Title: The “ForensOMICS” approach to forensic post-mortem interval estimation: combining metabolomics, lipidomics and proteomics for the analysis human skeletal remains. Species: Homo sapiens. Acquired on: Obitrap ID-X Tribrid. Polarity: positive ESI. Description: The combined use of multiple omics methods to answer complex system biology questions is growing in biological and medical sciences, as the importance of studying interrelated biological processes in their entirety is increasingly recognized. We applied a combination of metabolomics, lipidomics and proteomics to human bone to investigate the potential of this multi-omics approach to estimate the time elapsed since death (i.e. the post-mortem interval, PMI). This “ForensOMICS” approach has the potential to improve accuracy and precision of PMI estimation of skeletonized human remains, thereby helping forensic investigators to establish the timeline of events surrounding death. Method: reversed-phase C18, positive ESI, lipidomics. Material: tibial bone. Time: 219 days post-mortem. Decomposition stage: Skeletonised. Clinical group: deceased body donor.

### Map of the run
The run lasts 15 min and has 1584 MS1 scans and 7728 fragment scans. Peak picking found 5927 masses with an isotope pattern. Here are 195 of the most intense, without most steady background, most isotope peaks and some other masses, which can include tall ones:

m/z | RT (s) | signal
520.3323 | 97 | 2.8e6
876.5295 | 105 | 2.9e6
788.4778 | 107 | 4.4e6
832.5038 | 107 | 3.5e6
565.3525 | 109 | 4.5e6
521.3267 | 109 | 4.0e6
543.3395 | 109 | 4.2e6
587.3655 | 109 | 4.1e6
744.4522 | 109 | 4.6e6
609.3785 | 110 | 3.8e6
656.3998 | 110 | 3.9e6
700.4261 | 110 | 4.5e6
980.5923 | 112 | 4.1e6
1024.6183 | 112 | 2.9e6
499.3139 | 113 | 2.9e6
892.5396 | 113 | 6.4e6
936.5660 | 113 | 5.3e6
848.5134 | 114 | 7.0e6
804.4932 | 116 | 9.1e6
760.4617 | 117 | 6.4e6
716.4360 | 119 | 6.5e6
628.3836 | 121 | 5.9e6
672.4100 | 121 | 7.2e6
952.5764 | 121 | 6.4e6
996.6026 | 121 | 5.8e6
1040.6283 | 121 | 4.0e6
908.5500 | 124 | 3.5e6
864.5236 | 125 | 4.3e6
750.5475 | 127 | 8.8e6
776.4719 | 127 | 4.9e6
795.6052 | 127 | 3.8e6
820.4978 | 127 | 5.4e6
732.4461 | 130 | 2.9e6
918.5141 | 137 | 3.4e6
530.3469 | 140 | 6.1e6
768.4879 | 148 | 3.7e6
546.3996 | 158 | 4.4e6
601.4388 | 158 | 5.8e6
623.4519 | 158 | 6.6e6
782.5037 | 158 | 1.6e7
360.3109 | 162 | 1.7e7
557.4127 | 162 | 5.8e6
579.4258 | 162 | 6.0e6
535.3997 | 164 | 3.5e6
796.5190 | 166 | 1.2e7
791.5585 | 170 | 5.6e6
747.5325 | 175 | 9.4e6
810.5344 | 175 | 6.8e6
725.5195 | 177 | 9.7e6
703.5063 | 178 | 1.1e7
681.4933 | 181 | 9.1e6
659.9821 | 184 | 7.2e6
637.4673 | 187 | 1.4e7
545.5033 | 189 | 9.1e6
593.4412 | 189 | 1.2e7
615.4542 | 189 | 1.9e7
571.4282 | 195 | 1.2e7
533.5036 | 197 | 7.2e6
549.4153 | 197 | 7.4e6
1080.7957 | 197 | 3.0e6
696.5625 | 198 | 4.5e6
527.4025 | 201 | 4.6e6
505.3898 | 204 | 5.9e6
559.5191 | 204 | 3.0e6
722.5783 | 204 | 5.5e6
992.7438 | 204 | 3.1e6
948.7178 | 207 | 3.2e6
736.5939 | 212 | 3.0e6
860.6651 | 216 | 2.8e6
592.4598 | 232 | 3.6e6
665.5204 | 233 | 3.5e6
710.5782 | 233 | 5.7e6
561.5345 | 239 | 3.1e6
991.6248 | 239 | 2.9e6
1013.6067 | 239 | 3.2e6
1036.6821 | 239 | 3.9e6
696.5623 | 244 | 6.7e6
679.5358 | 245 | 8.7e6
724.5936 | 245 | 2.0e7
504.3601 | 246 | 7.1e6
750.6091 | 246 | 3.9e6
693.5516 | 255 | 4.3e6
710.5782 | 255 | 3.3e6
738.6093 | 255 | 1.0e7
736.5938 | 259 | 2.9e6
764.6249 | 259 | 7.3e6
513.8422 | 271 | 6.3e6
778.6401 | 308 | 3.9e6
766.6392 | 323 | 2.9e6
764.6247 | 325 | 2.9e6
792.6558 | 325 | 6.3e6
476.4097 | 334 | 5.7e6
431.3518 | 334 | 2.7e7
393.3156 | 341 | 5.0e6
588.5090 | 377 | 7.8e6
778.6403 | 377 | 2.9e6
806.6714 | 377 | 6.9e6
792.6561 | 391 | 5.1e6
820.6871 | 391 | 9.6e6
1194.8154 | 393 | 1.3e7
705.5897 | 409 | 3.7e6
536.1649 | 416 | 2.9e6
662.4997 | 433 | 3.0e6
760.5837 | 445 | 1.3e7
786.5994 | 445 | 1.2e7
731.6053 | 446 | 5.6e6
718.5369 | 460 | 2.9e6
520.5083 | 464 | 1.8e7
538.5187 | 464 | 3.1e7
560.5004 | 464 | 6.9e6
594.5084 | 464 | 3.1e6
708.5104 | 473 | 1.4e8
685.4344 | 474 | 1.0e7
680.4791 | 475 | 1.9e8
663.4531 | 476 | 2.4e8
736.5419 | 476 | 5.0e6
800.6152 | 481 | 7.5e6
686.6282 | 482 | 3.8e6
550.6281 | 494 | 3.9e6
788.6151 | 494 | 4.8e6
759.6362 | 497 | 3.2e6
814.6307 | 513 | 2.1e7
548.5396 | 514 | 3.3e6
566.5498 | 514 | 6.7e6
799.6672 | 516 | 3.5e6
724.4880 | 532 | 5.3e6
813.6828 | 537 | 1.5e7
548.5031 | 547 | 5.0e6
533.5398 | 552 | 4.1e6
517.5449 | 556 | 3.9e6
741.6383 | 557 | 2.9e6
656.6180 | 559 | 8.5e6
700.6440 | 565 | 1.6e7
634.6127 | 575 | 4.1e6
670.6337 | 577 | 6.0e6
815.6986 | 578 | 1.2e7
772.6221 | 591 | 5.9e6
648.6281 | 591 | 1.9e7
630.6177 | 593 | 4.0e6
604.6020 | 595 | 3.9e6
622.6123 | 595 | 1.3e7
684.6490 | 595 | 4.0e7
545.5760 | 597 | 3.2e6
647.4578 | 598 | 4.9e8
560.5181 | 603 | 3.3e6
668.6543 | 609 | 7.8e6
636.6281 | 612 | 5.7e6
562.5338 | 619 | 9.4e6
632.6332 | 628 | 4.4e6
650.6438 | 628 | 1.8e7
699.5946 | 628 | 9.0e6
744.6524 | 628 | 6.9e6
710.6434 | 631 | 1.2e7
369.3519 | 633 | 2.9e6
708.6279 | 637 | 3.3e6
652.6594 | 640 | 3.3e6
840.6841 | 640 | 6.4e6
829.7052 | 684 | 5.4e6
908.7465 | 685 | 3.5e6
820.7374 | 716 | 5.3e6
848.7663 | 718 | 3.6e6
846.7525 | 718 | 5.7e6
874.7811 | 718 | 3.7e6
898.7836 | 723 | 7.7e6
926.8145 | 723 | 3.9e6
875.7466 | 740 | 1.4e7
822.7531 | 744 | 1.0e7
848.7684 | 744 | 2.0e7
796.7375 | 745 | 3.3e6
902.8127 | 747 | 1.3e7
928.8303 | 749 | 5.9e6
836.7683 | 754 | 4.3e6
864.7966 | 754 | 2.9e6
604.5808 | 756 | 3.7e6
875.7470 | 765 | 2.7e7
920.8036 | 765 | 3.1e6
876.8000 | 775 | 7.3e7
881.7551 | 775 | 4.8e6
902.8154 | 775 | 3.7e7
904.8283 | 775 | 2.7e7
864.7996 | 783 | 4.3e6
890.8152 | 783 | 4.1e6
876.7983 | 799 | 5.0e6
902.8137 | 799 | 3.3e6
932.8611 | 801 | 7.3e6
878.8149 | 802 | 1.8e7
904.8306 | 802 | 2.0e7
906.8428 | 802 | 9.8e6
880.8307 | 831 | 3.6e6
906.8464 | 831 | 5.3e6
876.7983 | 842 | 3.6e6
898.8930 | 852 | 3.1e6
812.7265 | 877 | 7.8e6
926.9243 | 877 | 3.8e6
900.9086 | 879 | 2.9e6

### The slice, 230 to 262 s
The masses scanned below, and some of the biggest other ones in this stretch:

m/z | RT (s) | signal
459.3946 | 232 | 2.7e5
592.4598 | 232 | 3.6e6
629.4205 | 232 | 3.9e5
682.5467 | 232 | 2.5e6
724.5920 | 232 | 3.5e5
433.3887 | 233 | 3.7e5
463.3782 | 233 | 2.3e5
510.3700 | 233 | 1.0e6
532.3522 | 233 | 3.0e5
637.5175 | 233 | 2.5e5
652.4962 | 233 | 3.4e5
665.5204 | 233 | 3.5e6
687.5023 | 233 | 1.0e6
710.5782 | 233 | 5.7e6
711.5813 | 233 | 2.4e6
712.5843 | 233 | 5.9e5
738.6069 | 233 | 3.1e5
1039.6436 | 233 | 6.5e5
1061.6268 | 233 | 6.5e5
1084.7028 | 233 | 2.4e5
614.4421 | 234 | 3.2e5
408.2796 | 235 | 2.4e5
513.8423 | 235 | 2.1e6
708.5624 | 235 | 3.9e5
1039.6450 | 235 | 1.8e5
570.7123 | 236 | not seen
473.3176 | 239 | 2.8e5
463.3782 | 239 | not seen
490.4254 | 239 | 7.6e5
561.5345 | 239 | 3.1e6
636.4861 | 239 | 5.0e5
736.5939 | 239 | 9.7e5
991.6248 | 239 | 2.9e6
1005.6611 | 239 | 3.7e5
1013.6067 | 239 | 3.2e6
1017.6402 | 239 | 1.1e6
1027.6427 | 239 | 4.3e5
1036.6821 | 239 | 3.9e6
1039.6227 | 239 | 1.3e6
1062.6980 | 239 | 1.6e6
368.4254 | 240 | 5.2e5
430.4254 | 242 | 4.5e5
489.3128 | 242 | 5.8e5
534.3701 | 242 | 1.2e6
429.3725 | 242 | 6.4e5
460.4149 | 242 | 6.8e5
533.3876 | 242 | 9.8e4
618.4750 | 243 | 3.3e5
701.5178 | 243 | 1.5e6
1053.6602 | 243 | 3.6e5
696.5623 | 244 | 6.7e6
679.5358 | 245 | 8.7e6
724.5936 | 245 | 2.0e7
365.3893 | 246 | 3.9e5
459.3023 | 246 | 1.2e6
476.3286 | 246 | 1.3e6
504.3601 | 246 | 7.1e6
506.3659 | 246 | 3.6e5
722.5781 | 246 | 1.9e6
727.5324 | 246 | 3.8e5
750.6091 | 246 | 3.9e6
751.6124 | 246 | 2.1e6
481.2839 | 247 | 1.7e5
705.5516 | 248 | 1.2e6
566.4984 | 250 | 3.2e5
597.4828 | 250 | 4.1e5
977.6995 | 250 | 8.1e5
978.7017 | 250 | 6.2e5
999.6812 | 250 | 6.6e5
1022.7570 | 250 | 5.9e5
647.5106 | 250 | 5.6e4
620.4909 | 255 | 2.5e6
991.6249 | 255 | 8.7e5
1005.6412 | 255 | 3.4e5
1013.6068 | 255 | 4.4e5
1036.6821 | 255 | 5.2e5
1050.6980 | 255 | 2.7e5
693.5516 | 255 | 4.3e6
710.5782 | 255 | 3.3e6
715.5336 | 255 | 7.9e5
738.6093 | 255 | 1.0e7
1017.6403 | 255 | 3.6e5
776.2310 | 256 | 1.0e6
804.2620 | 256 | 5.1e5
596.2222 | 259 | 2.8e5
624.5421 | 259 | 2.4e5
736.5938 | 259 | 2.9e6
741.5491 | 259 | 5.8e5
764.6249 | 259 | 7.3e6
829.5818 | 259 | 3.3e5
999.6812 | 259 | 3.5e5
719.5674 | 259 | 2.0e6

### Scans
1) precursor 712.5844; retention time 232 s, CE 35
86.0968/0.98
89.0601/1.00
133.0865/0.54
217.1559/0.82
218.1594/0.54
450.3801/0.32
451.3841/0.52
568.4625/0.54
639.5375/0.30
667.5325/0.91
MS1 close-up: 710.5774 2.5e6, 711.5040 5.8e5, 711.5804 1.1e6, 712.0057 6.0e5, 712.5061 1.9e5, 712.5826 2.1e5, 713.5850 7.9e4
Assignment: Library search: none. No formula scored well. Small ions: 89.0601 C4H9O2+, 86.0968 C5H12N+. The spectrum may be mixed.

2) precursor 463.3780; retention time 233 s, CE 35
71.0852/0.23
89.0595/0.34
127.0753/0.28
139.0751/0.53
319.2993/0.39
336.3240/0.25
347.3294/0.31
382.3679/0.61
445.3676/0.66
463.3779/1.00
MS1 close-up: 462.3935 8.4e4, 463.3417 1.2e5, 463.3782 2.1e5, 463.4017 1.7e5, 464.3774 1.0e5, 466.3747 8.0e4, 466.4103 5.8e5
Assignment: Ion formula probably C29H51O4+. The spectrum may be mixed.
Fragment ions: 463.3779: C29H51O4+ precursor; 445.3676: C29H49O3+ (H2O lost); 347.3294: C24H43O+ (C5H8O3 lost); 319.2993: C22H39O+ (C7H12O3 lost); 139.0751: C8H11O2+; 127.0753: C7H11O2+; 71.0852: C5H11+

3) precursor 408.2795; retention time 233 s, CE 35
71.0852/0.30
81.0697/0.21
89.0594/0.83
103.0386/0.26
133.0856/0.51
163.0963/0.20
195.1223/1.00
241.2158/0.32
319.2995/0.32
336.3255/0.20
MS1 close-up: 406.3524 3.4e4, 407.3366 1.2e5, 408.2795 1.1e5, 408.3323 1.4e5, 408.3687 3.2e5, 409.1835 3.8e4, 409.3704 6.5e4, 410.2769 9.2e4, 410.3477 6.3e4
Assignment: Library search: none. No formula scored well. Small ions: 163.0963 C7H15O4+, 103.0386 C4H7O3+, 89.0594 C4H9O2+, 81.0697 C6H9+, 71.0852 C5H11+. The spectrum may be mixed.

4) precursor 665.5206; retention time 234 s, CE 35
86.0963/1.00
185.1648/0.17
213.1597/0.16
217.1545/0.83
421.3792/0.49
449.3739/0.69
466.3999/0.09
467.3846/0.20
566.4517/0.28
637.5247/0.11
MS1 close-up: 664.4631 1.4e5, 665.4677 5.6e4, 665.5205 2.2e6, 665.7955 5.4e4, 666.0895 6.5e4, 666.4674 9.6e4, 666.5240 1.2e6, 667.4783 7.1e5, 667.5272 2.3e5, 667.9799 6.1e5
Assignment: Ion formula probably C37H69N4O6+.
Fragment ions: 637.5247: C36H69N4O5+ (CO lost); 566.4517: C32H60N3O5+ (C5H9NO lost); 467.3846: C27H51N2O4+ (C10H18N2O2 lost); 466.3999: C27H52N3O3+ (C10H17NO3 lost); 449.3739: C27H49N2O3+; 421.3792: C26H49N2O2+; 217.1545: C10H21N2O3+; 213.1597: C11H21N2O2+; 185.1648: C10H21N2O+; 86.0963: C5H12N+

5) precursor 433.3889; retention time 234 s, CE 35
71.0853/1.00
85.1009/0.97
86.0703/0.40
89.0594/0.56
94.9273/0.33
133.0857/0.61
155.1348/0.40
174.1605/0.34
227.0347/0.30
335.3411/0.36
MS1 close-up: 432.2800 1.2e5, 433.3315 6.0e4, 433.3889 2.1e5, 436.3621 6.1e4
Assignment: Ion formula probably C25H53O5+. A better scan would help confirm this.
Fragment ions: 85.1009: C6H13+; 71.0853: C5H11+
Candidates for C25H52O5 [M+H]+, with the chance of each: 11% 2-[2-[2-(2-heptadecoxyethoxy)ethoxy]ethoxy]ethanol, CCCCCCCCCCCCCCCCCOCCOCCOCCOCCO; 4% 1-[2-[2-[2-(2-pentoxyethoxy)ethoxy]ethoxy]ethoxy]dodecane, CCCCCCCCCCCCOCCOCCOCCOCCOCCCCC; 85% not listed

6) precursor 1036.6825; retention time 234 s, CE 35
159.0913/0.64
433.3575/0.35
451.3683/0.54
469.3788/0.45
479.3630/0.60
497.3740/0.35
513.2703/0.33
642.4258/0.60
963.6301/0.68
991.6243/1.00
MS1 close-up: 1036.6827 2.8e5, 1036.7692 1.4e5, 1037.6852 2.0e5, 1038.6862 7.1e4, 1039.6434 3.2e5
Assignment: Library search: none. No formula scored well. Mass differences fit C2H7N to 991.6243. Small ions: 159.0913 C10H11N2+.

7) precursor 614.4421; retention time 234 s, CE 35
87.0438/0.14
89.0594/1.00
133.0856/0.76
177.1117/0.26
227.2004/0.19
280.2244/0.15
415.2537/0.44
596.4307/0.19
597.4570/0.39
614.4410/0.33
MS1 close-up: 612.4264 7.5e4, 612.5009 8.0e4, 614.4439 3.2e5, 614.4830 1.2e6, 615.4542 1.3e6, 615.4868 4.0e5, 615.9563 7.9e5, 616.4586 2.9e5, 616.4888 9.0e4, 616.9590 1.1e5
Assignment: Likely formula C32H65NO6S ([M+Na]+, ion C32H65NNaO6S+). This ion alone may not settle the call. The spectrum may be mixed.
Fragment ions: 614.4410: C32H65NNaO6S+ precursor; 596.4307: C32H63NNaO5S+ (H2O lost); 280.2244: C15H31NNaO2+; 227.2004: C14H27O2+; 87.0438: C4H7O2+

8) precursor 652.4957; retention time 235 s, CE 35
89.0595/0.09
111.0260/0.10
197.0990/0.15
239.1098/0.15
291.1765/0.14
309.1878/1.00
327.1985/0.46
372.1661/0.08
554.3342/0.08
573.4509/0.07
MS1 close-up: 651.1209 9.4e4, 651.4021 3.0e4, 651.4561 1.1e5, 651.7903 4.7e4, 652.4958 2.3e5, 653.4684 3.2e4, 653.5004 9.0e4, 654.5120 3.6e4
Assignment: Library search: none. Candidate ion formulas, none certain: C38H70NO5S+, score 0.12. Small ions: 89.0595 C4H9O2+.

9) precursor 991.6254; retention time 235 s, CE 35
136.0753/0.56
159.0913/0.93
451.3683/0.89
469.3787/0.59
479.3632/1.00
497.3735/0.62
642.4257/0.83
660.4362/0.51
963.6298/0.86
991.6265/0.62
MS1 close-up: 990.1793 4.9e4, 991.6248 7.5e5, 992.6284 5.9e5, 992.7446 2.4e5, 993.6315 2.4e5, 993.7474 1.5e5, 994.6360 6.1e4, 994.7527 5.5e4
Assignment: Ion formula probably C58H83N6O8+.
Fragment ions: 991.6265: C58H83N6O8+ precursor; 963.6298: C57H83N6O7+ (CO lost); 660.4362: C40H58N3O5+; 642.4257: C40H56N3O4+; 497.3735: C31H49N2O3+; 479.3632: C31H47N2O2+; 469.3787: C30H49N2O2+; 451.3683: C30H47N2O+; 159.0913: C10H11N2+; 136.0753: C8H10NO+

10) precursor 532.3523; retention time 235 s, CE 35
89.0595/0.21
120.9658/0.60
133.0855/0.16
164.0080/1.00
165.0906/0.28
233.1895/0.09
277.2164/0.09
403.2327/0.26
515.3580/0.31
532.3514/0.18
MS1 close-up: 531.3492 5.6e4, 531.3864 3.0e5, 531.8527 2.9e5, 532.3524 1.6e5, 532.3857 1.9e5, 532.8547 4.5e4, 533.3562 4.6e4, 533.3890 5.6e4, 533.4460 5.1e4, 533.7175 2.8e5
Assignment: Ion formula C29H52NNaO4P+; adduct and structure open. This ion alone may not settle the call. The spectrum may be mixed.

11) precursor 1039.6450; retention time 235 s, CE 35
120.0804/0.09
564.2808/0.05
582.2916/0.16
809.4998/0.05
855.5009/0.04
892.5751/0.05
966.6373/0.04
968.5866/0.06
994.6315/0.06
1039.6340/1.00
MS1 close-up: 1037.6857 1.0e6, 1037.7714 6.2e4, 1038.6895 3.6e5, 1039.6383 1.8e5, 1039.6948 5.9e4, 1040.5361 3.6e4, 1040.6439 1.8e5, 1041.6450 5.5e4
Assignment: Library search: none. No formula scored well. Small ions: 120.0804 C8H10N+.

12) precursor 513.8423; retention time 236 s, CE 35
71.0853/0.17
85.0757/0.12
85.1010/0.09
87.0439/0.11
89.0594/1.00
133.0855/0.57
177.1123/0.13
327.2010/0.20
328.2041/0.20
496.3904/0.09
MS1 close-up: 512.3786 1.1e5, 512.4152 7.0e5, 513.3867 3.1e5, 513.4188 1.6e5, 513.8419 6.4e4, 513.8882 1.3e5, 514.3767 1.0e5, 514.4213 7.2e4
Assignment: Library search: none. No formula scored well. Small ions: 89.0594 C4H9O2+, 87.0439 C4H7O2+, 85.1010 C6H13+, 85.0757 C4H9N2+, 71.0853 C5H11+. The spectrum may be mixed.

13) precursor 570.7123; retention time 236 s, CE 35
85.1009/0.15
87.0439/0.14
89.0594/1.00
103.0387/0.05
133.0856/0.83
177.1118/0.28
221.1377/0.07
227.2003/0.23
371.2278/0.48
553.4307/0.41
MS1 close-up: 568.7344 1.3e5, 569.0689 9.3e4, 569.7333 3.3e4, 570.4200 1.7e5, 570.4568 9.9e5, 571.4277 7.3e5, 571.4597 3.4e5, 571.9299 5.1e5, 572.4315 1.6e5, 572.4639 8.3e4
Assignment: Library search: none. No formula scored well. Small ions: 103.0387 C4H7O3+, 89.0594 C4H9O2+, 87.0439 C4H7O2+, 85.1009 C6H13+.

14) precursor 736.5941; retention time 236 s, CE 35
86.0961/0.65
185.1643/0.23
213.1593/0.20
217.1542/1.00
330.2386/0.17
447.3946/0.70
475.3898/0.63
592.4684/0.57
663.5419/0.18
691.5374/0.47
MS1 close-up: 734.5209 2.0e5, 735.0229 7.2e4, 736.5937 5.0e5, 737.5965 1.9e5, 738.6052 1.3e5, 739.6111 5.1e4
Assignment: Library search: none. No formula scored well. Mass differences fit C2H7N to 691.5374. Small ions: 86.0961 C5H12N+.

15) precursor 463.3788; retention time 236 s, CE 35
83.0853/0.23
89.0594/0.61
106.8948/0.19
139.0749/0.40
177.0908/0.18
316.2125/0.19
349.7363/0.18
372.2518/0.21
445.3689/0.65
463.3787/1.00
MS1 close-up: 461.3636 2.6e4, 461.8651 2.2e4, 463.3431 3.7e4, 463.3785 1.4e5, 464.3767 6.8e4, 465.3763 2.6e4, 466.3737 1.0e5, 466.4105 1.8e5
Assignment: Ion formula probably C29H51O4+. A better scan would help confirm this.

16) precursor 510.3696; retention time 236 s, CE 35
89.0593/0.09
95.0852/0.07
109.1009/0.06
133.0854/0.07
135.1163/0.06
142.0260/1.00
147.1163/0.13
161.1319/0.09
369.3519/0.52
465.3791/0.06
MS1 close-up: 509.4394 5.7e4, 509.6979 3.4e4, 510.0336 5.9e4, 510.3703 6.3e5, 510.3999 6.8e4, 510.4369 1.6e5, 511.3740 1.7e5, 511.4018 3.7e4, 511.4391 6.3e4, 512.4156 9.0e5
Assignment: [M+H]+ of C29H52NO4P; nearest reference CC(C)CCCC(C)C1CCC2C3CC=C4CC(OP(=O)(O)OCCN)CCC4(C)C3CCC12C, or a close isomer.
Fragment ions: 369.3519: C27H45+ (C2H8NO4P lost); 161.1319: C12H17+; 147.1163: C11H15+; 142.0260: C2H9NO4P+; 135.1163: C10H15+; 109.1009: C8H13+; 95.0852: C7H11+

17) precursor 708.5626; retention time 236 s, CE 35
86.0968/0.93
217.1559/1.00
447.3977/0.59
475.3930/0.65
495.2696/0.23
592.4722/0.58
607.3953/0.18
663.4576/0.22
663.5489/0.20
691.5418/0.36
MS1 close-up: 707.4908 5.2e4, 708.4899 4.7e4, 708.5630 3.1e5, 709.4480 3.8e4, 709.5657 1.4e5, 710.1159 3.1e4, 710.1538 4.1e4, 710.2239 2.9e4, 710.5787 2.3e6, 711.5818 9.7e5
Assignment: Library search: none. No formula scored well. Small ions: 86.0968 C5H12N+.

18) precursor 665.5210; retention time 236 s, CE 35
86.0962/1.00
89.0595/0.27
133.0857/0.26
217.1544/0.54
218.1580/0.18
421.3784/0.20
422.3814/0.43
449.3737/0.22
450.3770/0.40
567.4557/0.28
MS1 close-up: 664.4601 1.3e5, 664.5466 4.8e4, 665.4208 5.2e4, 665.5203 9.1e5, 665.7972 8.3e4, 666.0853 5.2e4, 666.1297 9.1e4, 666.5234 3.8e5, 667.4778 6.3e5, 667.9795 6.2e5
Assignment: Likely formula C37H68N4O6 ([M+H]+, ion C37H69N4O6+). This ion alone may not settle the call.
Fragment ions: 450.3770: C24H52NO6+; 449.3737: C27H49N2O3+; 421.3784: C26H49N2O2+; 217.1544: C10H21N2O3+; 86.0962: C5H12N+

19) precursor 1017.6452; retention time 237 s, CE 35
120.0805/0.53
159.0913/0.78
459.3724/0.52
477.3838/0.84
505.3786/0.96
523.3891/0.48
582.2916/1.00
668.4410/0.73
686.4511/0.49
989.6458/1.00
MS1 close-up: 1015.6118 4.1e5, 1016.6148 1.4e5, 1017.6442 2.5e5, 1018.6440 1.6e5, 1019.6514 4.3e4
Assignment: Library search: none. No formula scored well. Small ions: 159.0913 C10H11N2+, 120.0805 C8H10N+.

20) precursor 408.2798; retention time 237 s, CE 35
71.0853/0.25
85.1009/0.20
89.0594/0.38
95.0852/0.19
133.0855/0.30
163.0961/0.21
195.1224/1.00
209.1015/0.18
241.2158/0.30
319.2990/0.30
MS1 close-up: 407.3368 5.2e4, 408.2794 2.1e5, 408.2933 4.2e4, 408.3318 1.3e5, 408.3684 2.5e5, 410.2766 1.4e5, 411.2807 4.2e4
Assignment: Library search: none. No formula scored well. Small ions: 163.0961 C7H15O4+, 95.0852 C7H11+, 89.0594 C4H9O2+, 85.1009 C6H13+, 71.0853 C5H11+. The spectrum may be mixed.

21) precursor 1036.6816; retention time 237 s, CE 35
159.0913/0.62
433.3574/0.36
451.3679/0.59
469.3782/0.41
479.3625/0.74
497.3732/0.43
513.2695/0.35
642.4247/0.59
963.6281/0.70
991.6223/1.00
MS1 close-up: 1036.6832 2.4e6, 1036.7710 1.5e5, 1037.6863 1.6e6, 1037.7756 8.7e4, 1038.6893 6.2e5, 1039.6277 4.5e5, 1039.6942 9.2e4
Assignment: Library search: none. No formula scored well. Mass differences fit C2H7N to 991.6223. Small ions: 159.0913 C10H11N2+.

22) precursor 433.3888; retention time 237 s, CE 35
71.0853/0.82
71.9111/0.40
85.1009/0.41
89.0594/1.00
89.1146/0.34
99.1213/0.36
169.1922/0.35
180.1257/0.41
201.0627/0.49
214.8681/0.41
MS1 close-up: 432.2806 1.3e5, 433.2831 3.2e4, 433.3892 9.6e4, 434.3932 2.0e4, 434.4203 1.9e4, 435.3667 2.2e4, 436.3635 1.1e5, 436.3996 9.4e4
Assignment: Ion formula probably C25H53O5+. A better scan would help confirm this.

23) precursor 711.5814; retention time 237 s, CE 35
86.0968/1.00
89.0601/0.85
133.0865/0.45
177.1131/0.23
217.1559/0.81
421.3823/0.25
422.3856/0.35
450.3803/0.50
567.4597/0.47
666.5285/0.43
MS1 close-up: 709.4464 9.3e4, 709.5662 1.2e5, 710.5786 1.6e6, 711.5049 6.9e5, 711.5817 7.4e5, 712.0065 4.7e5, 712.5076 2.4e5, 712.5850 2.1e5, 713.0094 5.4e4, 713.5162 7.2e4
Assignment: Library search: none. No formula scored well. Small ions: 89.0601 C4H9O2+, 86.0968 C5H12N+. The spectrum may be mixed.

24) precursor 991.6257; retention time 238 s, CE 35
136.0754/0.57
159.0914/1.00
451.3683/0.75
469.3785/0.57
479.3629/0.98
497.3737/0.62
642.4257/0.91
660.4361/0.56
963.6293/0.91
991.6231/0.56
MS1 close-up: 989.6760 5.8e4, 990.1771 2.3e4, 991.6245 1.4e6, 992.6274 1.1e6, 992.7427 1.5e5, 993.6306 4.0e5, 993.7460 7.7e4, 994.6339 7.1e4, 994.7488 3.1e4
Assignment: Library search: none. No formula scored well. Mass differences fit CO to 963.6293. Small ions: 159.0914 C10H11N2+, 136.0754 C8H10NO+.

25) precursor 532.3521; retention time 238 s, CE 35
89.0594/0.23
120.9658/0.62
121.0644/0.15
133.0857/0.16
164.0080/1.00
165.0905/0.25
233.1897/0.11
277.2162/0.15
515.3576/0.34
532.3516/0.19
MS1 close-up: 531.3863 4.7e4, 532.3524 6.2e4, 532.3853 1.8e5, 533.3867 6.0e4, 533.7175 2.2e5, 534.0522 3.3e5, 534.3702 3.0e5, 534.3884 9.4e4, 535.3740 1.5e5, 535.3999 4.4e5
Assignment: Appears at about the same time as scan 16, and together they fit one molecule, C29H52NO4P, as [M+H]+ there and [M+Na]+ here. That would make the ion C29H52NNaO4P+.

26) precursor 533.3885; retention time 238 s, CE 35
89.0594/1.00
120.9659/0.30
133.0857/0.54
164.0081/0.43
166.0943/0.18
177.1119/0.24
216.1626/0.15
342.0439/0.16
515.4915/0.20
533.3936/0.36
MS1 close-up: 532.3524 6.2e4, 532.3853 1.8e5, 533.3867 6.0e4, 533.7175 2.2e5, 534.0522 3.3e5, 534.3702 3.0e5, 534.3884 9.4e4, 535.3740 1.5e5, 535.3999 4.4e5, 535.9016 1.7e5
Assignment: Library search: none. No formula scored well. Small ions: 89.0594 C4H9O2+. The spectrum may be mixed.

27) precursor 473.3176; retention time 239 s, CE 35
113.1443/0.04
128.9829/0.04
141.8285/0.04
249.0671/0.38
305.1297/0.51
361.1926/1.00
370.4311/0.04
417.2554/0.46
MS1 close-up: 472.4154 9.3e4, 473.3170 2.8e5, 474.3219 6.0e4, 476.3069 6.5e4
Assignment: Likely formula C29H45O3P ([M+H]+, ion C29H46O3P+). Likely class: Benzene and substituted derivatives.
Fragment ions: 417.2554: C25H38O3P+ (C4H8 lost); 361.1926: C21H30O3P+ (C8H16 lost); 305.1297: C17H22O3P+ (C12H24 lost); 249.0671: C13H14O3P+
Candidates for C29H45O3P [M+H]+, with the chance of each: 25% CC(C)(C)c1ccc(OP(C)(=O)Oc2ccc(C(C)(C)C)cc2C(C)(C)C)c(C(C)(C)C)c1; 14% bis(2,4-ditert-butylphenyl) methyl phosphite, COP(Oc1ccc(C(C)(C)C)cc1C(C)(C)C)Oc1ccc(C(C)(C)C)cc1C(C)(C)C; 11% Cc1cc(C(C)(C)C)c(OP(O)Oc2ccc(C(C)(C)C)cc2C(C)(C)C)c(C(C)(C)C)c1; 50% not listed

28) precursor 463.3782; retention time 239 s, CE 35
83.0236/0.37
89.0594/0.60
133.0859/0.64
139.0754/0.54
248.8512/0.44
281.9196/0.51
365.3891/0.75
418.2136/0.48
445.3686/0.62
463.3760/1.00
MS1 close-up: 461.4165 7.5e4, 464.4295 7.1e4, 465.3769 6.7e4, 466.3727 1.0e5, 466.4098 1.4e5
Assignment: Ion formula probably C29H51O4+. A better scan would help confirm this.

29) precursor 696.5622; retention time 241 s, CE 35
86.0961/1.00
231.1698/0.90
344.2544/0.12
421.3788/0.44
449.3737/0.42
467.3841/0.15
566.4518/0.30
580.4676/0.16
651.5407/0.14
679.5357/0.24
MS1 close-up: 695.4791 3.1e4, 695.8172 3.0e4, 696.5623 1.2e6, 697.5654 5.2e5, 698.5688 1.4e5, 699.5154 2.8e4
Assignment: Likely formula C38H70N4O6 ([M+NH4]+, ion C38H74N5O6+).
Fragment ions: 679.5357: C38H71N4O6+ (NH3 lost); 651.5407: C37H71N4O5+ (CH3NO lost); 580.4676: C33H62N3O5+ (C5H12N2O lost); 566.4518: C32H60N3O5+ (C6H14N2O lost); 467.3841: C27H51N2O4+; 449.3737: C27H49N2O3+; 421.3788: C26H49N2O2+; 344.2544: C17H34N3O4+; 231.1698: C11H23N2O3+; 86.0961: C5H12N+

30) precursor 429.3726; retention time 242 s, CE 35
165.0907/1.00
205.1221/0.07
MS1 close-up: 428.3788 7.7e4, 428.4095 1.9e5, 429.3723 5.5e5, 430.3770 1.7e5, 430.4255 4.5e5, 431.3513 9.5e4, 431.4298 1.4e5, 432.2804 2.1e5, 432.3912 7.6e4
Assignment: Ion formula C29H49O2+; adduct and structure open. Likely class: Prenol lipids.
Fragment ions: 205.1221: C13H17O2+; 165.0907: C10H13O2+

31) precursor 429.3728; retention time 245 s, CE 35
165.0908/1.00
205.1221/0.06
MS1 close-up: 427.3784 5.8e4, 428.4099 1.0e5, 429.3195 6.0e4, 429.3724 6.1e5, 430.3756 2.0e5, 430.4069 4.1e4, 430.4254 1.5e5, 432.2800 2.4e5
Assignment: Ion formula C29H49O2+; adduct and structure open. Likely class: Prenol lipids.
Fragment ions: 205.1221: C13H17O2+; 165.0908: C10H13O2+

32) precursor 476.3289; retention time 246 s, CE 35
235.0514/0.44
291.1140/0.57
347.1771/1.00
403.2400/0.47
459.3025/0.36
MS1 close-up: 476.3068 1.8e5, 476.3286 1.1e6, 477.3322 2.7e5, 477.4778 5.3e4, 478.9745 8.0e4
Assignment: [M+NH4]+ of C28H43O3P; best candidate, uncertain: bis(2,4-ditert-butylphenyl) hydrogen phosphite, CC(C)(C)c1ccc(OP(O)Oc2ccc(C(C)(C)C)cc2C(C)(C)C)c(C(C)(C)C)c1. Likely class: Benzene and substituted derivatives.
Fragment ions: 459.3025: C28H44O3P+ (NH3 lost); 403.2400: C24H36O3P+ (C4H11N lost); 347.1771: C20H28O3P+ (C8H19N lost); 291.1140: C16H20O3P+ (C12H27N lost); 235.0514: C12H12O3P+
Candidates for C28H43O3P [M+NH4]+, with the chance of each: 57% bis(2,4-ditert-butylphenyl) hydrogen phosphite, CC(C)(C)c1ccc(OP(O)Oc2ccc(C(C)(C)C)cc2C(C)(C)C)c(C(C)(C)C)c1; 43% not listed

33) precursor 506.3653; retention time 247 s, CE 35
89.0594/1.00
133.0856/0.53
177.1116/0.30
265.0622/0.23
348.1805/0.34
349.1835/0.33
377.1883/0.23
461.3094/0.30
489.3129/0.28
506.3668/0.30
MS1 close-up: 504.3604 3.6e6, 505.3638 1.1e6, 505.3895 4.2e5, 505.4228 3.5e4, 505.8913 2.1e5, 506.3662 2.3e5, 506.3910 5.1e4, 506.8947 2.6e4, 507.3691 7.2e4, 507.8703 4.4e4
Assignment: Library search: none. No formula scored well. Small ions: 89.0594 C4H9O2+. The spectrum may be mixed.

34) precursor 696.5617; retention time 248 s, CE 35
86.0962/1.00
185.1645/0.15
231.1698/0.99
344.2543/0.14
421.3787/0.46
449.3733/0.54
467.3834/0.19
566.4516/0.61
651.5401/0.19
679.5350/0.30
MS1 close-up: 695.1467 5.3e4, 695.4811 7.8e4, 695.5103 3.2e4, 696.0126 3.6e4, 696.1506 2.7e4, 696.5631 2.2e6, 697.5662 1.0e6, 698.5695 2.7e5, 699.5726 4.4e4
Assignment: Likely formula C38H70N4O6 ([M+NH4]+, ion C38H74N5O6+).
Fragment ions: 679.5350: C38H71N4O6+ (NH3 lost); 651.5401: C37H71N4O5+ (CH3NO lost); 566.4516: C32H60N3O5+ (C6H14N2O lost); 467.3834: C27H51N2O4+; 449.3733: C27H49N2O3+; 421.3787: C26H49N2O2+; 344.2543: C17H34N3O4+; 231.1698: C11H23N2O3+; 185.1645: C10H21N2O+; 86.0962: C5H12N+

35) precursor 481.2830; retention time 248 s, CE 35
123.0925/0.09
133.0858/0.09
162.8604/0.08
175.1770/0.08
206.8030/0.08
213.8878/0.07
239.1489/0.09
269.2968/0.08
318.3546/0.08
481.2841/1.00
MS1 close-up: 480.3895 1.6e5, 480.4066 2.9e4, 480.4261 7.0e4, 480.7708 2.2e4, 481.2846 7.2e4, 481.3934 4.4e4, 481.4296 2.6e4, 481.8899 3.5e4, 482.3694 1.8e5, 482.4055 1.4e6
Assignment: Appears at about the same time as scan 32, and together they fit one molecule, C28H43O3P, as [M+NH4]+ there and [M+Na]+ here. That would make the ion C28H43NaO3P+.

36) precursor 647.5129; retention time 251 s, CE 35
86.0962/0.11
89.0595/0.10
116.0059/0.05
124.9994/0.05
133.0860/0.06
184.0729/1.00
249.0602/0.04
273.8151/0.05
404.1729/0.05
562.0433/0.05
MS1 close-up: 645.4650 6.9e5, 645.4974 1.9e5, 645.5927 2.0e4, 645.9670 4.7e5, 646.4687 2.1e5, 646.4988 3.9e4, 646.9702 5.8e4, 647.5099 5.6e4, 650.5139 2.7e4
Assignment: Likely formula C35H71N2O6P ([M+H]+, ion C35H72N2O6P+). Likely class: Sphingolipids.
Fragment ions: 184.0729: C5H15NO4P+; 124.9994: C2H6O4P+; 86.0962: C5H12N+

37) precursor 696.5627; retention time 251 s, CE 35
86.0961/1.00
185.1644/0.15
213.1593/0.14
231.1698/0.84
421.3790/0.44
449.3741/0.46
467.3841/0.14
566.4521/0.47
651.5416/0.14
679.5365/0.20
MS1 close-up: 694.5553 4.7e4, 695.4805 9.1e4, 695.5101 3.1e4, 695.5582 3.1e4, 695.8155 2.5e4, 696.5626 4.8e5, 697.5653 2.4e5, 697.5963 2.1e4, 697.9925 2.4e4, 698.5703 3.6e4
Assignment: Likely formula C38H70N4O6 ([M+NH4]+, ion C38H74N5O6+).
Fragment ions: 679.5365: C38H71N4O6+ (NH3 lost); 651.5416: C37H71N4O5+ (CH3NO lost); 566.4521: C32H60N3O5+ (C6H14N2O lost); 467.3841: C27H51N2O4+; 449.3741: C27H49N2O3+; 421.3790: C26H49N2O2+; 231.1698: C11H23N2O3+; 213.1593: C11H21N2O2+; 185.1644: C10H21N2O+; 86.0961: C5H12N+

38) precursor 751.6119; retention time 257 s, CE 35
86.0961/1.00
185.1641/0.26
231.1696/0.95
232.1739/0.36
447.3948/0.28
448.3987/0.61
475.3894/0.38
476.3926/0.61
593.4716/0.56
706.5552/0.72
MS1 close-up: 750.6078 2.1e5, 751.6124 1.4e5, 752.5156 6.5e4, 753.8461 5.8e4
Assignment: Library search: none. No formula scored well. Mass differences fit C2H7N to 706.5552. Small ions: 86.0961 C5H12N+.

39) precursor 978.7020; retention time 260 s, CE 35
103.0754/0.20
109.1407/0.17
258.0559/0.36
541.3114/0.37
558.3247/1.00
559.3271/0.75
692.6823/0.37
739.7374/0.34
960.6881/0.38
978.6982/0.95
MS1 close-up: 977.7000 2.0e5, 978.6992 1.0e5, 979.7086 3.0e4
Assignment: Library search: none. No formula scored well. Mass differences fit H2O to 960.6881. Small ions: 103.0754 C5H11O2+.

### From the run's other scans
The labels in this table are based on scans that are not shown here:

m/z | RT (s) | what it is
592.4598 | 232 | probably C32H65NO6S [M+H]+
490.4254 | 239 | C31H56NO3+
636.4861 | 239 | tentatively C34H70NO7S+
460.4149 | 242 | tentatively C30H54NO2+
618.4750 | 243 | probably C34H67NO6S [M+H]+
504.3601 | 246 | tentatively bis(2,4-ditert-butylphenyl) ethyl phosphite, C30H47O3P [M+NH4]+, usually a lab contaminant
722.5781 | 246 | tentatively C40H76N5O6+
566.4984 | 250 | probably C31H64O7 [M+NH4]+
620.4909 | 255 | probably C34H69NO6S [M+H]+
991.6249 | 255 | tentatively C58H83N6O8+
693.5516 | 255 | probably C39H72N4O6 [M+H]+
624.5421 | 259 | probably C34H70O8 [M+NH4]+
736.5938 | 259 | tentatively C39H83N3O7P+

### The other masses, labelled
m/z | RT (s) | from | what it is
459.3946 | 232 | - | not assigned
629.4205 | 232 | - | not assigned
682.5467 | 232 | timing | probably [M+NH4]+ of the molecule that gives 665.5204 (C37H68N4O6)
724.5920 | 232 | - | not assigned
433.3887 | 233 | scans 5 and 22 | tentatively C25H53O5+
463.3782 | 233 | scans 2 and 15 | tentatively C29H51O4+ (the spectrum may be mixed)
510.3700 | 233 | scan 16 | tentatively CC(C)CCCC(C)C1CCC2C3CC=C4CC(OP(=O)(O)OCCN)CCC4(C)C3CCC12C or an isomer, C29H52NO4P [M+H]+
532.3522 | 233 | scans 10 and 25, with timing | probably [M+Na]+ of the molecule that gives 510.3700 (C29H52NO4P)
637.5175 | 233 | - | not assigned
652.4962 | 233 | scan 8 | not assigned
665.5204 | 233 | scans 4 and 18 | probably C37H68N4O6 [M+H]+
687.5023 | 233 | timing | probably [M+Na]+ of the molecule that gives 665.5204 (C37H68N4O6)
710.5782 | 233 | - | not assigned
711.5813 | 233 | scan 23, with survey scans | probably an isotope peak of 710.5782
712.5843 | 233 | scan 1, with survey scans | probably an isotope peak of 710.5782
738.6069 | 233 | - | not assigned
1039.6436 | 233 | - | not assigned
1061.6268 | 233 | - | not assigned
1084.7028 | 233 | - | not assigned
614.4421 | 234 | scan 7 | probably C32H65NO6S [M+Na]+ (the spectrum may be mixed)
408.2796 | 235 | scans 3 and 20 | not assigned
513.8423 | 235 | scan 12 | not assigned
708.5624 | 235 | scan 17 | not assigned
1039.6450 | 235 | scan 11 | not assigned
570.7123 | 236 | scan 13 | not assigned
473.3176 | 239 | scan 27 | probably C29H45O3P [M+H]+
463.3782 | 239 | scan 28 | tentatively C29H51O4+ (not in the survey scan, so doubtful)
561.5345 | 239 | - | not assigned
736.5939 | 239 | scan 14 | not assigned
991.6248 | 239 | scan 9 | tentatively C58H83N6O8+
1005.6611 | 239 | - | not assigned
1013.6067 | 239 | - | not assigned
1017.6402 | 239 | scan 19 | not assigned
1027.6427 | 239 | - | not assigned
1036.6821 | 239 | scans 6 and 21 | not assigned
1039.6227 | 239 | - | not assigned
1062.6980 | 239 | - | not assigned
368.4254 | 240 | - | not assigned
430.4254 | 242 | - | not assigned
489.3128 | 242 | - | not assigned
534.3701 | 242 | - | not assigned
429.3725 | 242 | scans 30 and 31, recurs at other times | C29H49O2+ (perhaps background, or a peak's tail)
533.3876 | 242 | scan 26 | not assigned
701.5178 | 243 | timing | probably [M+Na]+ of the molecule that gives 696.5623 (C38H70N4O6)
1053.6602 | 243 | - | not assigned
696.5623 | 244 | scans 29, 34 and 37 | probably C38H70N4O6 [M+NH4]+
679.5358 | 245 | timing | probably [M+H]+ of the molecule that gives 696.5623 (C38H70N4O6)
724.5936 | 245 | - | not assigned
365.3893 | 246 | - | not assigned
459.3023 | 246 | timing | probably [M+H]+ of the molecule that gives 476.3286 (C28H43O3P), usually a lab contaminant
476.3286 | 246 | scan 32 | tentatively bis(2,4-ditert-butylphenyl) hydrogen phosphite, C28H43O3P [M+NH4]+, usually a lab contaminant
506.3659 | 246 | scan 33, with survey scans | probably an isotope peak of 504.3601
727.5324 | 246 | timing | probably [M+Na]+ of the molecule that gives 722.5781 (tentatively C40H72N4O6)
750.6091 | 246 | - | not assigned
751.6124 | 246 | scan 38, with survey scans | probably an isotope peak of 750.6091
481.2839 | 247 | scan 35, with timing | probably [M+Na]+ of the molecule that gives 476.3286 (C28H43O3P), usually a lab contaminant
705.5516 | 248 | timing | probably [M+H]+ of the molecule that gives 722.5781 (tentatively C40H72N4O6)
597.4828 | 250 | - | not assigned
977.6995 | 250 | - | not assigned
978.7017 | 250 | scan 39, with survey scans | probably an isotope peak of 977.6995
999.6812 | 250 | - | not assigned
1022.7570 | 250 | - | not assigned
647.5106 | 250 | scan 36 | probably C35H71N2O6P [M+H]+
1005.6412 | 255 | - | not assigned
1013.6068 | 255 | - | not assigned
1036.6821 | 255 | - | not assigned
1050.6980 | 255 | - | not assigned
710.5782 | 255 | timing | probably [M+NH4]+ of the molecule that gives 693.5516 (C39H72N4O6)
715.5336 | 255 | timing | probably [M+Na]+ of the molecule that gives 693.5516 (C39H72N4O6)
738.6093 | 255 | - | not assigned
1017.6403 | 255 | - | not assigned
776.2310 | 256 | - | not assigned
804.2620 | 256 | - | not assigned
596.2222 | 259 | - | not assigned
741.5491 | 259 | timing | probably [M+Na]+ of the molecule that gives 736.5938 (tentatively C39H79N2O7P)
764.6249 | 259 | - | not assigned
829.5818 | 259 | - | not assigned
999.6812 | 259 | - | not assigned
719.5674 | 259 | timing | probably [M+H]+ of the molecule that gives 736.5938 (tentatively C39H79N2O7P)

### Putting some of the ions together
- At 233 s, 2 masses probably come from one molecule, tentatively CC(C)CCCC(C)C1CCC2C3CC=C4CC(OP(=O)(O)OCCN)CCC4(C)C3CCC12C or an isomer (C29H52NO4P): 510.3700 [M+H]+ and 532.3522 [M+Na]+.
- At 233 s, 3 masses probably come from one molecule, C37H68N4O6: 665.5204 [M+H]+, 687.5023 [M+Na]+ and 682.5467 [M+NH4]+.
- At 244 s, 3 masses probably come from one molecule, C38H70N4O6: 696.5623 [M+NH4]+, 679.5358 [M+H]+ and 701.5178 [M+Na]+.
- At 246 s, 3 masses probably come from one molecule, tentatively bis(2,4-ditert-butylphenyl) hydrogen phosphite (C28H43O3P), usually a lab contaminant: 476.3286 [M+NH4]+, 459.3023 [M+H]+ and 481.2839 [M+Na]+.
- At 246 s, 3 masses probably come from one molecule, C40H72N4O6: 722.5781 [M+NH4]+, 705.5516 [M+H]+ and 727.5324 [M+Na]+.
- At 255 s, 3 masses probably come from one molecule, C39H72N4O6: 693.5516 [M+H]+, 715.5336 [M+Na]+ and 710.5782 [M+NH4]+.
- At 259 s, 3 masses probably come from one molecule, C39H79N2O7P: 736.5938 [M+NH4]+, 719.5674 [M+H]+ and 741.5491 [M+Na]+.